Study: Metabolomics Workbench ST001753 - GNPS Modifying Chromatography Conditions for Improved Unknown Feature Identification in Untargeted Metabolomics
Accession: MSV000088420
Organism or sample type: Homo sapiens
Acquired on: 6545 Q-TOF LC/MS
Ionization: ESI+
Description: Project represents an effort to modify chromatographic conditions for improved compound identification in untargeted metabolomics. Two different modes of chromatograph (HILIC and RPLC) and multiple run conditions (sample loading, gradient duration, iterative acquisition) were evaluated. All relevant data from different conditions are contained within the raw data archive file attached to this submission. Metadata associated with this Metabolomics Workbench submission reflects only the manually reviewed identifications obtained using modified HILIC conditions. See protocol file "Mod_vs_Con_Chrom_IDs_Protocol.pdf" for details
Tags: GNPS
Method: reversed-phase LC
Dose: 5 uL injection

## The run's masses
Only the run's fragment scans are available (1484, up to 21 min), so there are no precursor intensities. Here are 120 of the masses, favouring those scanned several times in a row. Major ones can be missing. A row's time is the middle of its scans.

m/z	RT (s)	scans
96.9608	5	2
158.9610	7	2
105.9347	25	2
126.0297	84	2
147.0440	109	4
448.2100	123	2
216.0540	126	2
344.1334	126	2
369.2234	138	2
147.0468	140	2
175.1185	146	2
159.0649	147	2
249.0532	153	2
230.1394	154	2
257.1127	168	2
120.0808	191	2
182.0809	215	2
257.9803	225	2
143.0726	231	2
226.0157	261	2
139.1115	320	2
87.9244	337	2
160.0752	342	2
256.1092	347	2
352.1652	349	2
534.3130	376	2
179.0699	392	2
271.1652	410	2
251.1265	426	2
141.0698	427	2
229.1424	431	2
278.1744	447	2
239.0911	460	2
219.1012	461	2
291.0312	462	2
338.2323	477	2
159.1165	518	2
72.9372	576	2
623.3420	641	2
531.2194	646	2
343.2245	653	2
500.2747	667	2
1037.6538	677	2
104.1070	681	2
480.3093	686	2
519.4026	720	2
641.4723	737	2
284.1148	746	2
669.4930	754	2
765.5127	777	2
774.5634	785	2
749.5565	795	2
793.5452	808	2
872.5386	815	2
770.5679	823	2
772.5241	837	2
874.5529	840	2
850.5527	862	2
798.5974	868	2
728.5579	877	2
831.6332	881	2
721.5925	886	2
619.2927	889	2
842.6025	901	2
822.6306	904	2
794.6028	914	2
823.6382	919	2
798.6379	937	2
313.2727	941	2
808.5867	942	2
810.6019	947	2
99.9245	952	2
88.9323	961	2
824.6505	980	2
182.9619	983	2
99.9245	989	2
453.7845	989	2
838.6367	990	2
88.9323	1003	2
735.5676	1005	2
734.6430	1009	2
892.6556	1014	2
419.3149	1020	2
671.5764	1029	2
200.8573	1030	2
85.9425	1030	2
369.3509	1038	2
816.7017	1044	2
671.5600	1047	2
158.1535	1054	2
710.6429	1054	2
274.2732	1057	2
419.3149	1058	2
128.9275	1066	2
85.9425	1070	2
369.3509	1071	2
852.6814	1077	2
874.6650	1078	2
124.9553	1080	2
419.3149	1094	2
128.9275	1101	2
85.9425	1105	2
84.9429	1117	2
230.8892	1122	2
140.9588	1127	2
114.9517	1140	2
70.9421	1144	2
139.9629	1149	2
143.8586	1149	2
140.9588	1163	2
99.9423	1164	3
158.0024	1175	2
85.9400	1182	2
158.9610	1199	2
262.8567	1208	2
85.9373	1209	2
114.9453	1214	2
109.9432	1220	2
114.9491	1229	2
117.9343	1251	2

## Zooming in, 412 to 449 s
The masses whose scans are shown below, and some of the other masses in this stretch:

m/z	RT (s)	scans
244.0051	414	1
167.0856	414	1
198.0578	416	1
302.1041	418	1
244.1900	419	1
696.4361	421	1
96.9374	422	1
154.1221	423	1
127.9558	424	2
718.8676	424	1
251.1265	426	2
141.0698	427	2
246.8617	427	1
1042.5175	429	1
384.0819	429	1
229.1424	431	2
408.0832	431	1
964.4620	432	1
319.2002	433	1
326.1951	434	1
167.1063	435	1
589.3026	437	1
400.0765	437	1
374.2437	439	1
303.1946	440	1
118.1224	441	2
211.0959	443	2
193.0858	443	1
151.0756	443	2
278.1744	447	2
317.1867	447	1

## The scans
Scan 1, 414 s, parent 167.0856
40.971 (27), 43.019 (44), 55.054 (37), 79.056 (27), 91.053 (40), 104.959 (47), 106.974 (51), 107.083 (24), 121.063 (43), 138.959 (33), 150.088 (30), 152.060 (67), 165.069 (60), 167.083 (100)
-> No confident match or formula.

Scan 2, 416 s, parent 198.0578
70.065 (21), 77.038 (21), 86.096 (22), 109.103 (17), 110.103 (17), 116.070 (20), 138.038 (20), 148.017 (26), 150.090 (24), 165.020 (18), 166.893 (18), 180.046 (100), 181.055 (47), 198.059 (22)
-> Ion formula probably C9H12NO2S+.

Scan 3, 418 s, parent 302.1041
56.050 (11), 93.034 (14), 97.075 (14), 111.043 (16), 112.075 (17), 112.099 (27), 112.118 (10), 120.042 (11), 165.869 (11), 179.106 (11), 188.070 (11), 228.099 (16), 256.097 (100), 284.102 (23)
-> Small ions: 93.034 C6H5O+, 56.050 C3H6N+.

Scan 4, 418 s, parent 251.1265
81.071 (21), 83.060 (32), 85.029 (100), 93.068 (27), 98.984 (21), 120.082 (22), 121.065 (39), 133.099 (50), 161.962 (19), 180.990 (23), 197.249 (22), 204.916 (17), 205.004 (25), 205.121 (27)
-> Mass differences fit CH2O2 to 205.121. Small ions: 121.065 C8H9O+, 85.029 C4H5O2+, 83.060 C4H7N2+.

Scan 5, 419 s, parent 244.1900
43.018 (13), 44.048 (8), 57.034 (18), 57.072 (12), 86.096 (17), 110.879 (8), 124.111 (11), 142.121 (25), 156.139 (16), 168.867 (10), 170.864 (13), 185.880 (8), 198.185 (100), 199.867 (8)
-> C13H26NO3+; most likely C13H25NO3 as [M+H]+. No structure assigned. Confidence 0.78. Class: Carboxylic acids and derivatives.
Peaks: 198.185 C12H24NO+ (loss of CH2O2) | 124.111 C8H14N+ | 86.096 C5H12N+ | 57.034 C3H5O+ | 43.018 C2H3O+

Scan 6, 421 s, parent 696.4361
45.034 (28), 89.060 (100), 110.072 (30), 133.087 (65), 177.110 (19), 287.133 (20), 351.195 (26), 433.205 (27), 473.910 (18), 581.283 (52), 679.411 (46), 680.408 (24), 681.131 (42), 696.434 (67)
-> Ion formula probably C30H66NO16+.

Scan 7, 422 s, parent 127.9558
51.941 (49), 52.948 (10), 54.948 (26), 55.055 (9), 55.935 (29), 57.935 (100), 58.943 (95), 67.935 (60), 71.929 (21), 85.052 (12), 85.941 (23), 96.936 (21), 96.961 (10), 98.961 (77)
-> Reads as inorganic or metal-containing ion. Confidence 0.80.

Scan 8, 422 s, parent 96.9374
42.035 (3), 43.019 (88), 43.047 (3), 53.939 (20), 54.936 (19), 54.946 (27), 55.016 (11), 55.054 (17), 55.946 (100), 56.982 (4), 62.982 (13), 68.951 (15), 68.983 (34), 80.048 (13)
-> Reads as inorganic or metal-containing ion. Confidence 0.80.

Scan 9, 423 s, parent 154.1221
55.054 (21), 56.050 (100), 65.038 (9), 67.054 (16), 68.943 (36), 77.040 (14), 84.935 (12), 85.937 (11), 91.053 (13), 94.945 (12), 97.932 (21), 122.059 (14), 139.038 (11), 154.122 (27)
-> The ion is C9H16NO+. Confidence 0.98.
Ranked candidates for C9H15NO [M+H]+: Pseudopelletierine, CN1C2CCCC1CC(=O)C2: 25% | not listed: 75%
Peaks: 154.122 precursor | 91.053 C7H7+ | 67.054 C5H7+ (loss of C4H9NO) | 65.038 C5H5+ (loss of C4H11NO) | 56.050 C3H6N+ (loss of C6H10O) | 55.054 C4H7+ (loss of C5H9NO)

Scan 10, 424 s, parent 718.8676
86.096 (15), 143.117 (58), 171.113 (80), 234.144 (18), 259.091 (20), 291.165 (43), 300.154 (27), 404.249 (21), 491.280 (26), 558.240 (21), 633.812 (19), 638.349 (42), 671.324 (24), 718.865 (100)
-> Small ions: 171.113 C8H15N2O2+, 86.096 C5H12N+.

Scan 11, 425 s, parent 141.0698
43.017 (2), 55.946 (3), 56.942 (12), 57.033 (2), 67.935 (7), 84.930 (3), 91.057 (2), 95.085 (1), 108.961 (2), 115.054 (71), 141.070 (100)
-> Ion formula probably C11H9+. Confidence 0.88.
Ranked candidates for C11H10O [M+H-H2O]+: 1-naphthalenemethanol, OCc1cccc2ccccc12: 36% | 2-naphthalenemethanol, OCc1ccc2ccccc2c1: 9% | not listed: 55%
Peaks: 141.070 precursor | 115.054 C9H7+ (loss of C2H2)

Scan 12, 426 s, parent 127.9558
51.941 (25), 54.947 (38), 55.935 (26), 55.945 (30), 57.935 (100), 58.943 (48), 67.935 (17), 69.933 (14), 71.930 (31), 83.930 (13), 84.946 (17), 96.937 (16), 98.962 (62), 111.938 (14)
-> Reads as inorganic or metal-containing ion. Confidence 0.80.

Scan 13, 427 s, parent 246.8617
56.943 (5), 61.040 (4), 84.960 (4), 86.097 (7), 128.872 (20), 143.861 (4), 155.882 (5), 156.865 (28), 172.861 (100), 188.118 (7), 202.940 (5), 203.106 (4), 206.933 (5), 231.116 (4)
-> Reads as inorganic or metal-containing ion. Confidence 0.80.

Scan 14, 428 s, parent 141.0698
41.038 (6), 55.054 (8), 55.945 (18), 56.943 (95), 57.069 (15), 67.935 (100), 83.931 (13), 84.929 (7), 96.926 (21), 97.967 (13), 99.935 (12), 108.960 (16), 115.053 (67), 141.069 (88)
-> Ion formula probably C11H9+. This scan alone may not settle the call. Some main peaks are unassigned, so the spectrum may be mixed.

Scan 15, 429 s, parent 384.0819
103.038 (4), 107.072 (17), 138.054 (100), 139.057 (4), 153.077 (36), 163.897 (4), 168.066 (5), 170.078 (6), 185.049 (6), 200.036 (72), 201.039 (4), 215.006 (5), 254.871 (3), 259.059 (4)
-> Level 2: Pantoprazole | C16H15F2N3O4S | [M+H]+ | COc1ccnc(CS(=O)c2nc3ccc(OC(F)F)cc3[nH]2)c1OC. Compound class: Benzimidazoles.
Peaks: 200.036 C8H7FNO4+ | 170.078 C9H10F2N+ | 168.066 C5H11FNO4+ | 153.077 C8H11NO2+• | 138.054 C7H8NO2+ | 107.072 C7H9N+•

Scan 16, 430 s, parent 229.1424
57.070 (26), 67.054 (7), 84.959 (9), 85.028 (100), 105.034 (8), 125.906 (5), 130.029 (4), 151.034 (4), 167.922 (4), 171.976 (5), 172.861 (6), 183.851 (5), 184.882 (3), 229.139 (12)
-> Ion formula probably C12H21O4+. Confidence 0.83.
Peaks: 105.034 C7H5O+ | 85.028 C4H5O2+ | 67.054 C5H7+ | 57.070 C4H9+

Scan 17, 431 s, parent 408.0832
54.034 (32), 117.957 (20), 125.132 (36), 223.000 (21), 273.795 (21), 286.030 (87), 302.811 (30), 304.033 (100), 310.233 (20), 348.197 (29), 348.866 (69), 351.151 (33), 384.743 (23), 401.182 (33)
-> Likely CCOC(=O)c1c(COCC(=O)O)nc(C)c(C(=O)O)c1-c1ccccc1Cl (C19H18ClNO7, [M+H]+). Some main peaks are unassigned, so the spectrum may be mixed.

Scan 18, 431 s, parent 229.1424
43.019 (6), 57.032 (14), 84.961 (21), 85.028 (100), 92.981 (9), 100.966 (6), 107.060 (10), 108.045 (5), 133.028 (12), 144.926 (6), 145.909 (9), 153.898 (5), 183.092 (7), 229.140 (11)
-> Ion formula probably C12H21O4+. This scan alone may not settle the call. Confidence 0.81.
Peaks: 229.140 precursor | 85.028 C4H5O2+ | 43.019 C2H3O+

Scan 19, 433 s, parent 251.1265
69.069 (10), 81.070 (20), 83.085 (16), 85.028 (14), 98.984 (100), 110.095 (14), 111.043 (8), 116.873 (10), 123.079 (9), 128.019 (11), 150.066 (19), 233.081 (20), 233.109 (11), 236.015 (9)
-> Ion formula probably C12H20NaO4+. This ion alone may not settle the call. Confidence 0.60.
Peaks: 85.028 C4H5O2+ | 83.085 C6H11+ | 81.070 C6H9+

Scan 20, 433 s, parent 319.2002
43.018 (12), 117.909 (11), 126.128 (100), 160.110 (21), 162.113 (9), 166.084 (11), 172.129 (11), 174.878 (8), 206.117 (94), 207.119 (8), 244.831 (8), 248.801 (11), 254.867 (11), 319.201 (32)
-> Small ions: 43.018 C2H3O+.

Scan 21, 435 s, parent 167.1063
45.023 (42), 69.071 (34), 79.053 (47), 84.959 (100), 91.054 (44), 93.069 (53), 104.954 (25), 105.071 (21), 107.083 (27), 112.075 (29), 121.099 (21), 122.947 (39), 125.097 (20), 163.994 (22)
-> The ion is C10H15O2+. Some main peaks are unassigned, so the spectrum may be mixed.

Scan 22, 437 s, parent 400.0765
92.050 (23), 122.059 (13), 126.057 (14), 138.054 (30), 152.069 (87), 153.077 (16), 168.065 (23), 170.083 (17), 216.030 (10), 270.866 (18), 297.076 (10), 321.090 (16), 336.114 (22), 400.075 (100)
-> C16H16F2N3O5S+; most likely C16H15F2N3O5S as [M+H]+. No structure assigned.

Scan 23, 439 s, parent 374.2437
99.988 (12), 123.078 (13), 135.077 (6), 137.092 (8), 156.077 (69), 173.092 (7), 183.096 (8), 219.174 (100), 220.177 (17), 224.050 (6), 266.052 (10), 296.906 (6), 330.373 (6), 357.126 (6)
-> Ion formula probably C21H32N3O3+. Confidence 0.59.
Peaks: 219.174 C15H23O+ | 173.092 C7H13N2O3+ | 137.092 C4H13N2O3+ | 123.078 C6H9N3+•

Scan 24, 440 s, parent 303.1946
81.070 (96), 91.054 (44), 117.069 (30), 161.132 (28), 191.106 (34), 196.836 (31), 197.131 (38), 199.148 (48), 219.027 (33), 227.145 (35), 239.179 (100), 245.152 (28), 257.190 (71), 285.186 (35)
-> The ion is C19H27O3+. Confidence 1.00.
Peaks: 257.190 C18H25O+ (loss of CH2O2) | 245.152 C16H21O2+ (loss of C3H6O) | 239.179 C18H23+ (loss of CH2O2 + H2O) | 199.148 C15H19+ | 197.131 C15H17+ | 191.106 C12H15O2+ | 161.132 C12H17+ | 117.069 C9H9+ | 91.054 C7H7+ | 81.070 C6H9+

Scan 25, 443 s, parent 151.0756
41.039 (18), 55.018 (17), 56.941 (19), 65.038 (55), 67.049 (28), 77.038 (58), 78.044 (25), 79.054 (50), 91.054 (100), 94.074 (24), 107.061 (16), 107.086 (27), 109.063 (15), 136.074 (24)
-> C9H11O2+; most likely C9H10O2 as [M+H]+. No structure assigned. Confidence 0.90.
Ranked candidates for C9H10O2 [M+H]+: Phenethyl formate, O=COCCc1ccccc1: 7% | 2'-methoxyacetophenone, COc1ccccc1C(C)=O: 4% | 3,4-Dimethylbenzoic acid, Cc1ccc(C(=O)O)cc1C: 3% | not listed: 86%
Peaks: 107.086 C8H11+ (loss of CO2) | 91.054 C7H7+ (loss of C2H4O2) | 79.054 C6H7+ (loss of C3H4O2) | 77.038 C6H5+ (loss of C3H6O2) | 65.038 C5H5+ (loss of C4H6O2) | 55.018 C3H3O+ (loss of C6H8O) | 41.039 C3H5+

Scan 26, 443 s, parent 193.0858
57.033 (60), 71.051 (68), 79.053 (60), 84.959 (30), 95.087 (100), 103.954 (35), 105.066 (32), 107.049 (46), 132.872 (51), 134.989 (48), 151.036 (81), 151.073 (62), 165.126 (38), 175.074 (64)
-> C11H13O3+; most likely C11H12O3 as [M+H]+. No structure assigned. Some main peaks are unassigned, so the spectrum may be mixed.

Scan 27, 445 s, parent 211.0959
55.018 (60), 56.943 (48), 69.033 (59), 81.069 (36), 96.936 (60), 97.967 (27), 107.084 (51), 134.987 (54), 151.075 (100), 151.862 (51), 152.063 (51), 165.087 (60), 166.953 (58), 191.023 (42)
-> Mass differences fit C2H4O2 to 151.075. Small ions: 55.018 C3H3O+.

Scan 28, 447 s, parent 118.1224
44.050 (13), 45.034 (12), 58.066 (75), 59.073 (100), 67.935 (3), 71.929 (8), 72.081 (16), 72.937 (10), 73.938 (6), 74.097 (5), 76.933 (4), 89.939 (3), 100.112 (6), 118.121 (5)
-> [M+H]+ of C6H15NO; a weak lead is N,N-Diethylethanolamine, CCN(CC)CCO or something close to it. Confidence 0.63. Class: Organonitrogen compounds.
Ranked candidates for C6H15NO [M+H]+: N,N-Diethylethanolamine, CCN(CC)CCO: 39% | not listed: 61%
Peaks: 100.112 C6H14N+ (loss of H2O) | 74.097 C4H12N+ (loss of C2H4O) | 72.081 C4H10N+ (loss of C2H6O) | 58.066 C3H8N+ (loss of C3H8O) | 45.034 C2H5O+ (loss of C4H11N) | 44.050 C2H6N+ (loss of C4H10O)

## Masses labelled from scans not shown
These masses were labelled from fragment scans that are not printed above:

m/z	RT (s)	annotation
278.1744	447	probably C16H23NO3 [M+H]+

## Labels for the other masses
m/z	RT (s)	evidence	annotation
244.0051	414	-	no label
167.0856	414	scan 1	no label
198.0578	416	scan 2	tentatively C9H12NO2S+
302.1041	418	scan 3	no label
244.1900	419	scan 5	probably C13H25NO3 [M+H]+
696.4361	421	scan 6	tentatively C30H66NO16+
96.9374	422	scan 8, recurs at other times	probably an inorganic or metal-containing ion (perhaps background, or a peak's tail)
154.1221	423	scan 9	C9H16NO+
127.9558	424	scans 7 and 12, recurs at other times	probably an inorganic or metal-containing ion (perhaps background, or a peak's tail)
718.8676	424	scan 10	no label
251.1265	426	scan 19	tentatively C12H20NaO4+
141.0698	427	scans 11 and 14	tentatively C11H9+
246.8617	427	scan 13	probably an inorganic or metal-containing ion
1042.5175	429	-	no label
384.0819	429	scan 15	putatively Pantoprazole, C16H15F2N3O4S [M+H]+
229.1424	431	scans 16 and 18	tentatively C12H21O4+
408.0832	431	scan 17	likely CCOC(=O)c1c(COCC(=O)O)nc(C)c(C(=O)O)c1-c1ccccc1Cl, C19H18ClNO7 [M+H]+ (the spectrum may be mixed)
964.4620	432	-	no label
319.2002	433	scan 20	no label
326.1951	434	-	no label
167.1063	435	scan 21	probably C10H15O2+ (the spectrum may be mixed)
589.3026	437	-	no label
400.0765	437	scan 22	probably C16H15F2N3O5S [M+H]+
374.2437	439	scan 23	tentatively C21H32N3O3+
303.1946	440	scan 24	C19H27O3+
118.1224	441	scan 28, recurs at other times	tentatively N,N-Diethylethanolamine or an isomer, C6H15NO [M+H]+, usually a lab contaminant (perhaps background, or a peak's tail)
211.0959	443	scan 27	no label
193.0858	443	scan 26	probably C11H12O3 [M+H]+ (the spectrum may be mixed)
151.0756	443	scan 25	probably C9H10O2 [M+H]+
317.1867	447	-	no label